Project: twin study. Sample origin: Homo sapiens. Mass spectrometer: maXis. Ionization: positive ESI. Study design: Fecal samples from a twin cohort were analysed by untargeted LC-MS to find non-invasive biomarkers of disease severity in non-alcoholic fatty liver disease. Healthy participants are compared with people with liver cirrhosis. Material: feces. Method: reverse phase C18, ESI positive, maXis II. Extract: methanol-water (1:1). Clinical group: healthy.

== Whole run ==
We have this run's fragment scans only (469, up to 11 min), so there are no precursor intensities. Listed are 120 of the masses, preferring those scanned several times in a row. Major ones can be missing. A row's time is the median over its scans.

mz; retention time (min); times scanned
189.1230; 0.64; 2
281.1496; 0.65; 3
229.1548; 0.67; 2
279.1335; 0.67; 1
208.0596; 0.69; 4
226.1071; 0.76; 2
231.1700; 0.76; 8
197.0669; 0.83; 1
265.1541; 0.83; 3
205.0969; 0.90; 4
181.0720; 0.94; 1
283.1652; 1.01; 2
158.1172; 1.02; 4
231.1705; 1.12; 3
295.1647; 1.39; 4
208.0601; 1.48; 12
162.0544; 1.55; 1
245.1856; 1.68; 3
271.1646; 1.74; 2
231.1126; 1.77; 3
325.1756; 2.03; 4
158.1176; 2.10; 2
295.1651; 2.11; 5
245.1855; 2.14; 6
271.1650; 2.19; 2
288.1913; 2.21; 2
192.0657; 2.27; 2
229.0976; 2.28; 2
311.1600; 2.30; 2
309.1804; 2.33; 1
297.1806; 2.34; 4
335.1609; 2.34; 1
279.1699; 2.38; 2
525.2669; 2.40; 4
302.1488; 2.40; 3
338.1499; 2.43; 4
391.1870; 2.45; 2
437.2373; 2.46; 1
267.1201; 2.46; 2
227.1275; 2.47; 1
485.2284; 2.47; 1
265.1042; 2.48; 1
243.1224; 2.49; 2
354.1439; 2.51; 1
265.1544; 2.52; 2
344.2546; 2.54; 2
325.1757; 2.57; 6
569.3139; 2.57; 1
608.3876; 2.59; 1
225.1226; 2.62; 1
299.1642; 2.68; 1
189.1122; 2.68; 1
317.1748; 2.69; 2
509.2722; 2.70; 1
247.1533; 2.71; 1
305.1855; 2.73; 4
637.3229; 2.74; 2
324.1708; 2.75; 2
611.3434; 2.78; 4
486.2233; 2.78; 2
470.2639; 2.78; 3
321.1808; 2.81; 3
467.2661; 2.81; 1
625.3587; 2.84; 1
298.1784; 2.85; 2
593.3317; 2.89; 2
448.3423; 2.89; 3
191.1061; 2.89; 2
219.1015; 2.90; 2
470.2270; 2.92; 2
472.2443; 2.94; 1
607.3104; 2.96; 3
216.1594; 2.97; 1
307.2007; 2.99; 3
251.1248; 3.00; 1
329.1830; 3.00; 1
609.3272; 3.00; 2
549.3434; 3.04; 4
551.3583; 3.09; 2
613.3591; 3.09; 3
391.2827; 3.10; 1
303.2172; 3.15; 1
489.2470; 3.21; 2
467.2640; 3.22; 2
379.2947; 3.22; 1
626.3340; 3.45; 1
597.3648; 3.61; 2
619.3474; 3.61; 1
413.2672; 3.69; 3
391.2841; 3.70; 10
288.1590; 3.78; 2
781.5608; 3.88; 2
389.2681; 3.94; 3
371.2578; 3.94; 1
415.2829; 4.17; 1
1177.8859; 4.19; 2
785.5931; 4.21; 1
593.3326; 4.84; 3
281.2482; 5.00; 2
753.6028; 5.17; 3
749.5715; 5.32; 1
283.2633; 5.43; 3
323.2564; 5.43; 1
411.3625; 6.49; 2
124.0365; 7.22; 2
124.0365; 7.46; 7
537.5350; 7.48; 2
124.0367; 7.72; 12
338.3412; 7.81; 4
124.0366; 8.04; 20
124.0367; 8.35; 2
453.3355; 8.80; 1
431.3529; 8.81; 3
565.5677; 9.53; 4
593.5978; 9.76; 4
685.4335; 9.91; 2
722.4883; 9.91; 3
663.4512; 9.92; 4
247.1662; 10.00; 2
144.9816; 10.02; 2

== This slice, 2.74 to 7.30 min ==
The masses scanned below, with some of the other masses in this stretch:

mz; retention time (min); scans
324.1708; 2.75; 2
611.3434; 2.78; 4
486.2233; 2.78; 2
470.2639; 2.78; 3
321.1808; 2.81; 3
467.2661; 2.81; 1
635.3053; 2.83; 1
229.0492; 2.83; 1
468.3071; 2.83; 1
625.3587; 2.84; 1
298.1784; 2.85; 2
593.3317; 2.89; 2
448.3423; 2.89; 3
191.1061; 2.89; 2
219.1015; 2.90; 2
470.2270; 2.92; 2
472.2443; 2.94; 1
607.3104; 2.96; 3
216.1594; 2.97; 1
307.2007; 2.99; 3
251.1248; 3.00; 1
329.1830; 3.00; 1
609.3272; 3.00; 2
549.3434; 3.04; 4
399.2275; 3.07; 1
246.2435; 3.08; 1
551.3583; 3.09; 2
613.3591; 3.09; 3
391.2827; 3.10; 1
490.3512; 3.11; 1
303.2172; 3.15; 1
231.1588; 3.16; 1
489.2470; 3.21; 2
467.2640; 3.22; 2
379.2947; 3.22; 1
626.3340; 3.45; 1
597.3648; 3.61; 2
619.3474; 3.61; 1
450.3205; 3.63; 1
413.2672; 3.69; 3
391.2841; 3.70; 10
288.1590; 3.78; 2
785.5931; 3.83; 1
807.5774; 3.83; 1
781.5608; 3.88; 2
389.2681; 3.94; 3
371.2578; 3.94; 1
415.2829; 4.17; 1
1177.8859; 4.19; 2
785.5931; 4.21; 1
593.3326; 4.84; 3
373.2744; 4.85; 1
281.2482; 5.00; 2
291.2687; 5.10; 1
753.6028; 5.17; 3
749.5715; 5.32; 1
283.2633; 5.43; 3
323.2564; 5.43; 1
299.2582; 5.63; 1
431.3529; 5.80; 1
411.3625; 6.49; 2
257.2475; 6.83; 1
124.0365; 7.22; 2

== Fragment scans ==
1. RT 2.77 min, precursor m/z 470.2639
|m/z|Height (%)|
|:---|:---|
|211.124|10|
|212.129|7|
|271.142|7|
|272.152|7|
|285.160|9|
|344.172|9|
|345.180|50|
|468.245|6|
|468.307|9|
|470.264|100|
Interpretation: No confident formula. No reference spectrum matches.

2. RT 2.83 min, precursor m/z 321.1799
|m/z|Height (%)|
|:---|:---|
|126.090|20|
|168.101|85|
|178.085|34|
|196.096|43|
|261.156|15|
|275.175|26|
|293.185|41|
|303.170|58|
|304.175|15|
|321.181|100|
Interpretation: Likely formula C17H24N2O4 ([M+H]+, ion C17H25N2O4+). A better scan would help confirm this.
Assigned peaks:
- 321.181 C17H25N2O4+ precursor
- 303.170 C17H23N2O3+ loss of H2O
- 293.185 C16H25N2O3+ loss of CO
- 275.175 C16H23N2O2+ loss of CH2O2
- 196.096 C10H14NO3+
- 178.085 C10H12NO2+
- 168.101 C9H14NO2+

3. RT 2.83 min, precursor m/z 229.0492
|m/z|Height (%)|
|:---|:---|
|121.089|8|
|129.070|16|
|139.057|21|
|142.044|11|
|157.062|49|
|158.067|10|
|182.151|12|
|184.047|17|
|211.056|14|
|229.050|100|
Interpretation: Composition C13H9O4+; not identified further. Some main peaks are unassigned, so the spectrum may be mixed.

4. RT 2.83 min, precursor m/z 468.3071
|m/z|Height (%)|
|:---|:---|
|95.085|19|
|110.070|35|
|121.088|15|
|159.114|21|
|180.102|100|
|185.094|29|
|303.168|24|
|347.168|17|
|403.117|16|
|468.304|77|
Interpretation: Tentative composition C24H42N3O6+. A better scan would help confirm this.
Assigned peaks:
- 468.304 C24H42N3O6+ precursor
- 180.102 C10H14NO2+
- 121.088 C8H11N+•
- 110.070 C5H8N3+
- 95.085 C7H11+

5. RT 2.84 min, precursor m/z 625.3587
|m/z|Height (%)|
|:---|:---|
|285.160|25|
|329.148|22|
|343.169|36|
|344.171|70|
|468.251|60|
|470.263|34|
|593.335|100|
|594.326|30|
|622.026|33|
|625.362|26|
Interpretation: Likely formula C34H48N4O7 ([M+H]+, ion C34H49N4O7+). Class: Tetrapyrroles and derivatives. A better scan would help confirm this.
Assigned peaks:
- 625.362 C34H49N4O7+ precursor
- 470.263 C26H36N3O5+
- 468.251 C31H34NO3+
- 343.169 C24H23O2+
- 329.148 C18H21N2O4+
- 285.160 C17H21N2O2+

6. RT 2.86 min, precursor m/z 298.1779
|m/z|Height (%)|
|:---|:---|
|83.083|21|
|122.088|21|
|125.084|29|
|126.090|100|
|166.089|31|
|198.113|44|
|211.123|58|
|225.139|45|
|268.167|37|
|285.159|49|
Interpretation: Tentative composition C19H24NO2+. A better scan would help confirm this. Some main peaks are unassigned, so the spectrum may be mixed.

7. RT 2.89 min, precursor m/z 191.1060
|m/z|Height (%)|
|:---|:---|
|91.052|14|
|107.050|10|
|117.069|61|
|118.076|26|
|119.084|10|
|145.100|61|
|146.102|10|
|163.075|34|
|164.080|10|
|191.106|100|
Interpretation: Composition C12H15O2+; not identified further. A better scan would help confirm this.
Assigned peaks:
- 191.106 C12H15O2+ precursor
- 163.075 C10H11O2+ loss of C2H4
- 145.100 C11H13+ loss of CH2O2
- 117.069 C9H9+ loss of C3H6O2

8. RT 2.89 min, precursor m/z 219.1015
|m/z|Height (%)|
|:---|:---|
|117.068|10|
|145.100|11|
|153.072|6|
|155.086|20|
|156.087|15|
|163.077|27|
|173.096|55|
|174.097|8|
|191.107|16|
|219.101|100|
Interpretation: Likely formula C13H14O3 ([M+H]+, ion C13H15O3+). A better scan would help confirm this.
Assigned peaks:
- 219.101 C13H15O3+ precursor
- 191.107 C12H15O2+ loss of CO
- 173.096 C12H13O+ loss of CH2O2
- 155.086 C12H11+ loss of CH2O2 + H2O
- 145.100 C11H13+ loss of C2H2O3
Structure candidates for C13H14O3 [M+H]+, most likely first:
- 11% 2-(2-methyl-3-oxo-1,2-dihydroinden-5-yl)propanoic acid, CC1Cc2ccc(C(C)C(=O)O)cc2C1=O
- 89% none of these

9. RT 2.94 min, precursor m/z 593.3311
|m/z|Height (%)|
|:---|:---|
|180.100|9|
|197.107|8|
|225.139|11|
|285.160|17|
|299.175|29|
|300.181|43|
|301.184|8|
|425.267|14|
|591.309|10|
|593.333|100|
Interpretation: Tentative composition C33H45N4O6+. Class: Tetrapyrroles and derivatives.
Assigned peaks:
- 593.333 C33H45N4O6+ precursor
- 300.181 C18H24N2O2+•
- 299.175 C18H23N2O2+
- 285.160 C17H21N2O2+
- 197.107 C13H13N2+
- 180.100 C8H12N4O+•
Structure candidates for C33H44N4O6 [M+H]+, most likely first:
- 46% Urobilinogen, CCC1=C(C)C(Cc2[nH]c(Cc3[nH]c(CC4NC(=O)C(C)=C4CC)c(C)c3CCC(=O)O)c(CCC(=O)O)c2C)NC1=O
- 54% none of these

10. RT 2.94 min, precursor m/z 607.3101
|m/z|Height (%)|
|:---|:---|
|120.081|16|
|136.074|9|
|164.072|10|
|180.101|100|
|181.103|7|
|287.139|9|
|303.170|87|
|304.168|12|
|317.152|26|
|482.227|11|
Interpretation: Likely formula C33H42N4O7 ([M+H]+, ion C33H43N4O7+). Class: Tetrapyrroles and derivatives.
Assigned peaks:
- 482.227 C26H32N3O6+
- 317.152 C22H21O2+
- 304.168 C21H22NO+
- 303.170 C17H23N2O3+
- 287.139 C16H19N2O3+
- 180.101 C10H14NO2+
- 120.081 C8H10N+

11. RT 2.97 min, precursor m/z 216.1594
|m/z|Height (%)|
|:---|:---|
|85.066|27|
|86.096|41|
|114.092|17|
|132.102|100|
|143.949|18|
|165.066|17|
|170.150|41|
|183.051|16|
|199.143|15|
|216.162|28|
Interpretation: Likely formula C11H21NO3 ([M+H]+, ion C11H22NO3+).

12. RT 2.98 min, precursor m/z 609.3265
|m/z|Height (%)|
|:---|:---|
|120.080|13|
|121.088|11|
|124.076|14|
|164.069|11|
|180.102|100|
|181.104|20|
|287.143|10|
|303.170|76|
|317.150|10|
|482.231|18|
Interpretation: Tentative composition C33H45N4O7+. Class: Tetrapyrroles and derivatives.
Assigned peaks:
- 482.231 C31H32NO4+
- 317.150 C17H21N2O4+
- 303.170 C17H23N2O3+
- 287.143 C21H19O+
- 180.102 C10H14NO2+
- 164.069 C7H8N4O+•
- 124.076 C7H10NO+
- 121.088 C8H11N+•
- 120.080 C8H10N+

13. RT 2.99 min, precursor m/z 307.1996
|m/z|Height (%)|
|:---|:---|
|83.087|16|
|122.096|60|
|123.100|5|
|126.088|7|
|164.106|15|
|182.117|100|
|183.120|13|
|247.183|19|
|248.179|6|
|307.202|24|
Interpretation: Tentative composition C17H27N2O3+.
Assigned peaks:
- 307.202 C17H27N2O3+ precursor
- 182.117 C10H16NO2+
- 164.106 C10H14NO+
- 122.096 C8H12N+

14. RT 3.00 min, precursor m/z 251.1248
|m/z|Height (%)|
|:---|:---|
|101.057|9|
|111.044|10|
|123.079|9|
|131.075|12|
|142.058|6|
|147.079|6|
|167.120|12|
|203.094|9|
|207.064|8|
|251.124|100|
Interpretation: Composition C12H20NaO4+; not identified further. Another ion of the same compound would help confirm this.

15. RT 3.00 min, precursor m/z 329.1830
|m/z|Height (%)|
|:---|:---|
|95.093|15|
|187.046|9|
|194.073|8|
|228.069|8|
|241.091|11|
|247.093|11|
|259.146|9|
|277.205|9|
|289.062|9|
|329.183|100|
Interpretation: Tentative composition C17H26N2NaO3+. Another ion of the same compound would help confirm this.

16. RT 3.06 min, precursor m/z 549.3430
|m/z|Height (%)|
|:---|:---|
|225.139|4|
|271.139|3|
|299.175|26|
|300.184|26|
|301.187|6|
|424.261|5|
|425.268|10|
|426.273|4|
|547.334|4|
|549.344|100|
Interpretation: Likely formula C32H44N4O4 ([M+H]+, ion C32H45N4O4+). Class: Tetrapyrroles and derivatives. A better scan would help confirm this.
Assigned peaks:
- 549.344 C32H45N4O4+ precursor
- 425.268 C27H37O4+
- 424.261 C30H34NO+
- 300.184 C18H24N2O2+•
- 299.175 C18H23N2O2+
- 271.139 C11H19N4O4+
- 225.139 C15H17N2+

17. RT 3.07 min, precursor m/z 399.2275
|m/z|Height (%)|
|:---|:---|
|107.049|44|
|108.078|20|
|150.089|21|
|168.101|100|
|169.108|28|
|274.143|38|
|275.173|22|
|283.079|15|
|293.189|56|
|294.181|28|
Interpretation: Tentative composition C23H31N2O4+.
Assigned peaks:
- 294.181 C17H26O4+•
- 293.189 C21H25O+
- 274.143 C16H20NO3+
- 168.101 C9H14NO2+
- 107.049 C7H7O+

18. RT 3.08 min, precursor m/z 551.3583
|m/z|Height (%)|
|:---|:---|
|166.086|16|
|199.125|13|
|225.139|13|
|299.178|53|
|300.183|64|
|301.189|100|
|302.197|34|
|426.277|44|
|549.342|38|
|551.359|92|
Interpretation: No confident formula. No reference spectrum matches.

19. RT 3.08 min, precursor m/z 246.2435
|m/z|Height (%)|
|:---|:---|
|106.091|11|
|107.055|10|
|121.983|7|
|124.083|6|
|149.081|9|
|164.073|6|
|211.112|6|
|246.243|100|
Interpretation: Tentative composition C14H32NO2+. A better scan would help confirm this.

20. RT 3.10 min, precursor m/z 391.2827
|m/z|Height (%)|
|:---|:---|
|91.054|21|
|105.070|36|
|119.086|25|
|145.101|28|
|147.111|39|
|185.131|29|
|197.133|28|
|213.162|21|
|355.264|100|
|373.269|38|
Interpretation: Composition C24H39O4+; not identified further.

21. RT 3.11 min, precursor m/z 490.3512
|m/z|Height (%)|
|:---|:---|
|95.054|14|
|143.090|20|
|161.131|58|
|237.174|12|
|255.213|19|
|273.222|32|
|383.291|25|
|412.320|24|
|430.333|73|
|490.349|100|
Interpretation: Tentative composition C29H48NO5+.

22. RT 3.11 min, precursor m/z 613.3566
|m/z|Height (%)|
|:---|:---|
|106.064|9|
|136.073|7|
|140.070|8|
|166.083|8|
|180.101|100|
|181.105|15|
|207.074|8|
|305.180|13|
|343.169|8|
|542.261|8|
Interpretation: Tentative composition C33H49N4O7+. A better scan would help confirm this.
Assigned peaks:
- 305.180 C12H25N4O5+
- 180.101 C10H14NO2+
- 140.070 C7H10NO2+
- 106.064 C7H8N+

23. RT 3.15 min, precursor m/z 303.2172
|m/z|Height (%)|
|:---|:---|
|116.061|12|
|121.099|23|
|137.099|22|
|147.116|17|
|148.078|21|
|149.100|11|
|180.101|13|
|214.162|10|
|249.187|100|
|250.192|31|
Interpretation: Tentative composition C16H31O5+. A better scan would help confirm this.

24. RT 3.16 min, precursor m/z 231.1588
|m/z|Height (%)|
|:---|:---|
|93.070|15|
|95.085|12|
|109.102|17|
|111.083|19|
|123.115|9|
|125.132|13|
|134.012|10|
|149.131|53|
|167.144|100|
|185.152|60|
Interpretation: Composition C12H23O4+; not identified further. A better scan would help confirm this.

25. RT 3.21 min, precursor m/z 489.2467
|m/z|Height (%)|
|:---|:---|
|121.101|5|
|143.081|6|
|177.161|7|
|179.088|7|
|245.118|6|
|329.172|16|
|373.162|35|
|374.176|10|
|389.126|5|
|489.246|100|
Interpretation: Tentative composition C25H38NaO8+. A better scan would help confirm this.
Assigned peaks:
- 489.246 C25H38NaO8+ precursor
- 373.162 C19H26NaO6+
- 245.118 C15H17O3+
- 121.101 C9H13+

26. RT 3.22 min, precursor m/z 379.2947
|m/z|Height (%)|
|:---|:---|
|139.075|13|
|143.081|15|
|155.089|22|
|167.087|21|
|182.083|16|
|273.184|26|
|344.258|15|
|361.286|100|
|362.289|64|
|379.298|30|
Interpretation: Tentative composition C22H39N2O3+.

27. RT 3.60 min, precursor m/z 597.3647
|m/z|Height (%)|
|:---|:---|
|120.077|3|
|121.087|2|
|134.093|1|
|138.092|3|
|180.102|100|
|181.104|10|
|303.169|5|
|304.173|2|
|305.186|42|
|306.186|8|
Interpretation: [M+H]+ of C33H48N4O6, probably Stercobilinogen, CCC1C(=O)NC(Cc2[nH]c(Cc3[nH]c(CC4NC(=O)C(C)C4CC)c(C)c3CCC(=O)O)c(CCC(=O)O)c2C)C1C. Class: Tetrapyrroles and derivatives.
Assigned peaks:
- 306.186 C21H24NO+
- 305.186 C17H25N2O3+
- 303.169 C17H23N2O3+
- 180.102 C10H14NO2+
Structure candidates for C33H48N4O6 [M+H]+, most likely first:
- 72% Stercobilinogen, CCC1C(=O)NC(Cc2[nH]c(Cc3[nH]c(CC4NC(=O)C(C)C4CC)c(C)c3CCC(=O)O)c(CCC(=O)O)c2C)C1C
- 28% none of these

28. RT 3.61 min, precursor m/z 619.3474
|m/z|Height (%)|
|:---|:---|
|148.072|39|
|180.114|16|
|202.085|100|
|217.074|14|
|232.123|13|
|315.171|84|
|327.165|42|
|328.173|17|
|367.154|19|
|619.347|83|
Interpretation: Appears at about the same time as scan 27, and the two masses fit one molecule, C33H48N4O6, as [M+H]+ there and [M+Na]+ here. [M+Na]+ of C33H48N4O6, probably Stercobilinogen, CCC1C(=O)NC(Cc2[nH]c(Cc3[nH]c(CC4NC(=O)C(C)C4CC)c(C)c3CCC(=O)O)c(CCC(=O)O)c2C)C1C. A better scan would help confirm this.
Assigned peaks:
- 619.347 C33H48N4NaO6+ precursor
- 367.154 C22H23O5+
- 232.123 C18H16+•
- 217.074 C15H9N2+
- 202.085 C12H12NO2+
- 180.114 C11H16O2+•
- 148.072 C4H10N3O3+
Structure candidates for C33H48N4O6 [M+Na]+, most likely first:
- 71% Stercobilinogen, CCC1C(=O)NC(Cc2[nH]c(Cc3[nH]c(CC4NC(=O)C(C)C4CC)c(C)c3CCC(=O)O)c(CCC(=O)O)c2C)C1C
- 29% none of these

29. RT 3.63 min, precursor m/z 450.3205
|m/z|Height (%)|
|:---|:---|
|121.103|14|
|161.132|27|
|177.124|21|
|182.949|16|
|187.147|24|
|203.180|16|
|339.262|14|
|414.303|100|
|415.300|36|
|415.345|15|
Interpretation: Composition C26H44NO5+; not identified further.

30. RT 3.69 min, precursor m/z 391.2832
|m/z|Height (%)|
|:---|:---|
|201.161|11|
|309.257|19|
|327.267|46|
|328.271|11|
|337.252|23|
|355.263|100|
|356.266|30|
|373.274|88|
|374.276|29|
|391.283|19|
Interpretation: [M+H]+ of C24H38O4; best candidate, uncertain: 12-Ketolithocholic acid, CC(CCC(=O)O)C1CCC2C3CCC4CC(O)CCC4(C)C3CC(=O)C12C. Class: Steroids and steroid derivatives.
Assigned peaks:
- 391.283 C24H39O4+ precursor
- 373.274 C24H37O3+ loss of H2O
- 355.263 C24H35O2+ loss of 2 H2O
- 337.252 C24H33O+ loss of 3 H2O
- 327.267 C23H35O+ loss of CH2O2 + H2O
- 309.257 C23H33+
Structure candidates for C24H38O4 [M+H]+, most likely first:
- 59% 12-Ketolithocholic acid, CC(CCC(=O)O)C1CCC2C3CCC4CC(O)CCC4(C)C3CC(=O)C12C
- 7% CC(CCC(=O)O)C1CCC2C3CCC4CCCCC4(C)C3C(=O)C(O)C12C
- 4% 3beta-Hydroxy-11-oxo-5beta-cholan-24-oic Acid, CC(CCC(=O)O)C1CCC2C3CCC4CC(O)CCC4(C)C3C(=O)CC12C
- 4% 3a,7k-chenodeoxy-cholic-acid, CC(CCC(=O)O)C1CCC2C3C(=O)CC4CC(O)CCC4(C)C3CCC12C
- 4% 7beta-Hydroxy-12-oxo-5beta-cholan-24-oic Acid, CC(CCC(=O)O)C1CCC2C3C(O)CC4CCCCC4(C)C3CC(=O)C12C
- 22% none of these

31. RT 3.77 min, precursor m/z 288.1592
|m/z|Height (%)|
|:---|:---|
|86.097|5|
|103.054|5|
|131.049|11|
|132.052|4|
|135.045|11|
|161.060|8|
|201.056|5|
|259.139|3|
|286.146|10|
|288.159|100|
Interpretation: Composition C17H22NO3+; not identified further.

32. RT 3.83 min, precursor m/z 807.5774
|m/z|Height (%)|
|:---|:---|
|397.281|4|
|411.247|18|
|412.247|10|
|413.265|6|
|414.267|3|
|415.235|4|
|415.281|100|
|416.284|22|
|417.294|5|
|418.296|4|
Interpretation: Composition C48H80NaO8+; not identified further. A better scan would help confirm this.
Assigned peaks:
- 417.294 C24H42NaO4+
- 411.247 C24H36NaO4+

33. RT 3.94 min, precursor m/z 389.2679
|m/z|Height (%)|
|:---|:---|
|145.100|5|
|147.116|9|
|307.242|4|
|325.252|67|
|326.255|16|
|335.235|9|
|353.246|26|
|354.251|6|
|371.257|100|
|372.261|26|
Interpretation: [M+H]+ of C24H36O4; a weak lead is 3,12-Diketocholanic acid, CC(CCC(=O)O)C1CCC2C3CCC4CC(=O)CCC4(C)C3CC(=O)C12C or something close to it. Class: Steroids and steroid derivatives.
Assigned peaks:
- 371.257 C24H35O3+ loss of H2O
- 353.246 C24H33O2+ loss of 2 H2O
- 335.235 C24H31O+ loss of 3 H2O
- 325.252 C23H33O+ loss of CH2O2 + H2O
- 307.242 C23H31+
- 147.116 C11H15+
- 145.100 C11H13+
Structure candidates for C24H36O4 [M+H]+, most likely first:
- 32% 3,12-Diketocholanic acid, CC(CCC(=O)O)C1CCC2C3CCC4CC(=O)CCC4(C)C3CC(=O)C12C
- 5% 7,12-Dioxo-5beta-cholan-24-oic acid, CC(CCC(=O)O)C1CCC2C3C(=O)CC4CCCCC4(C)C3CC(=O)C12C
- 63% none of these

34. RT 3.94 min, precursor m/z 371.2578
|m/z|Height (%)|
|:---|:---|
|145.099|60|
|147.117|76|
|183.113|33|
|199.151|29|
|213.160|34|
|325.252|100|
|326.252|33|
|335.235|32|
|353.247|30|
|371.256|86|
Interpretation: Composition C24H35O3+; not identified further. A better scan would help confirm this. Some main peaks are unassigned, so the spectrum may be mixed.

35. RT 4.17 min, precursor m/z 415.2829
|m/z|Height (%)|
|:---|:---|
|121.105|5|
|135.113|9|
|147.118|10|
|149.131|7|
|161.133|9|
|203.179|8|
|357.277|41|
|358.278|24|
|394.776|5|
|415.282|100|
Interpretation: [M+Na]+ of C24H40O4; a weak lead is ChenoDeoxyCholic acid, CC(CCC(=O)O)C1CCC2C3C(O)CC4CC(O)CCC4(C)C3CCC12C or something close to it.

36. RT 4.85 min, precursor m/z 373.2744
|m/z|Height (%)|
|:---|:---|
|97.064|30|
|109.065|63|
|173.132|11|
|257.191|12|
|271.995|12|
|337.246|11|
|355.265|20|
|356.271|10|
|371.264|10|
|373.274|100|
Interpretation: Composition C24H37O3+; not identified further.

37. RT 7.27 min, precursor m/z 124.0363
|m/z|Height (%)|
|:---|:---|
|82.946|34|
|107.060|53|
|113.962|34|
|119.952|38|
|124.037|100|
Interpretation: Likely inorganic or metal-containing ion. A better scan would help confirm this.

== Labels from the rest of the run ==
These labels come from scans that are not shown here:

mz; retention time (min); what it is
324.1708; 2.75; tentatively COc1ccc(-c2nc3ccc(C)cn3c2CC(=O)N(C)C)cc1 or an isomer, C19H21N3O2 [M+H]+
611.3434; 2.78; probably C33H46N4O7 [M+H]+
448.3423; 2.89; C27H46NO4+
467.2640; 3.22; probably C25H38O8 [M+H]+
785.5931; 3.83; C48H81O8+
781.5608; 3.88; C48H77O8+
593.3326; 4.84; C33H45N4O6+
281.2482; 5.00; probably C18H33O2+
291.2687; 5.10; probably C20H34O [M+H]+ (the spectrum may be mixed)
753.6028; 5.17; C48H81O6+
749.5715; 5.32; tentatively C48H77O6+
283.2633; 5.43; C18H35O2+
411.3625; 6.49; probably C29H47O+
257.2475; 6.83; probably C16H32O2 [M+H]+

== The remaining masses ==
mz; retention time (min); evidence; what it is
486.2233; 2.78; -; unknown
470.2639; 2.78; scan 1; unknown
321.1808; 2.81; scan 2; probably C17H24N2O4 [M+H]+
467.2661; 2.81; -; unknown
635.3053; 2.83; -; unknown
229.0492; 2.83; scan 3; probably C13H9O4+ (the spectrum may be mixed)
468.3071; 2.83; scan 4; tentatively C24H42N3O6+
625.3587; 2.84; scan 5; probably C34H48N4O7 [M+H]+
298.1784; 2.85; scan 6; tentatively C19H24NO2+ (the spectrum may be mixed)
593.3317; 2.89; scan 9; tentatively C33H45N4O6+
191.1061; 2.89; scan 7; probably C12H15O2+
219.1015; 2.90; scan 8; probably C13H14O3 [M+H]+
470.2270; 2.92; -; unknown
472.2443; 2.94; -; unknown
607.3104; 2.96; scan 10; probably C33H42N4O7 [M+H]+
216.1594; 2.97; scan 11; probably C11H21NO3 [M+H]+
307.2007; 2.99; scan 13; tentatively C17H27N2O3+
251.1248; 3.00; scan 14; probably C12H20NaO4+
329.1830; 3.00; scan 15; tentatively C17H26N2NaO3+
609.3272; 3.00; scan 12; tentatively C33H45N4O7+
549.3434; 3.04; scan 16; probably C32H44N4O4 [M+H]+
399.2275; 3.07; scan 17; tentatively C23H31N2O4+
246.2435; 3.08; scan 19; tentatively C14H32NO2+
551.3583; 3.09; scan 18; unknown
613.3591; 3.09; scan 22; tentatively C33H49N4O7+
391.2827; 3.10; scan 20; probably C24H39O4+
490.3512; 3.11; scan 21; tentatively C29H48NO5+
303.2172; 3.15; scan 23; tentatively C16H31O5+
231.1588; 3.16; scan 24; probably C12H23O4+
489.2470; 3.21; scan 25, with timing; probably [M+Na]+ of the molecule that gives 467.2640 (C25H38O8)
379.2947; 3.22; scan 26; tentatively C22H39N2O3+
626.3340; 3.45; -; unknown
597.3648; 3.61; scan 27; likely Stercobilinogen, C33H48N4O6 [M+H]+
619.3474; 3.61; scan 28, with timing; probably [M+Na]+ of the molecule that gives 597.3648 (likely Stercobilinogen)
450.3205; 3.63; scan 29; probably C26H44NO5+
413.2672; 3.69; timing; probably [M+Na]+ of the molecule that gives 391.2841 (tentatively 12-Ketolithocholic acid)
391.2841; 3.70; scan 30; tentatively 12-Ketolithocholic acid, C24H38O4 [M+H]+
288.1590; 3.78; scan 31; probably C17H22NO3+
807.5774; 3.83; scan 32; probably C48H80NaO8+
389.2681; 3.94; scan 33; tentatively 3,12-Diketocholanic acid or an isomer, C24H36O4 [M+H]+
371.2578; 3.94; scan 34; probably C24H35O3+ (the spectrum may be mixed)
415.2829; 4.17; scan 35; tentatively ChenoDeoxyCholic acid or an isomer, C24H40O4 [M+Na]+
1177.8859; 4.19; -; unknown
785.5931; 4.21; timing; probably [2M+H]+ of the molecule that gives 415.2829 (tentatively ChenoDeoxyCholic acid or an isomer)
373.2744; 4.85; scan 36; probably C24H37O3+
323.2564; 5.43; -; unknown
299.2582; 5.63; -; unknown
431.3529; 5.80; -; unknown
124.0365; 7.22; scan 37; probably an inorganic or metal-containing ion

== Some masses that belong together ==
- At 3.22 min, 2 masses probably come from one molecule, C25H38O8: 467.2640 [M+H]+ and 489.2470 [M+Na]+.
- At 3.61 min, 2 masses probably come from one molecule, likely Stercobilinogen (C33H48N4O6): 597.3648 [M+H]+ and 619.3474 [M+Na]+.
- At 3.70 min, 2 masses probably come from one molecule, tentatively 12-Ketolithocholic acid (C24H38O4): 391.2841 [M+H]+ and 413.2672 [M+Na]+.
- At 4.17 min, 2 masses probably come from one molecule, tentatively ChenoDeoxyCholic acid or an isomer (C24H40O4): 415.2829 [M+Na]+ and 785.5931 [2M+H]+.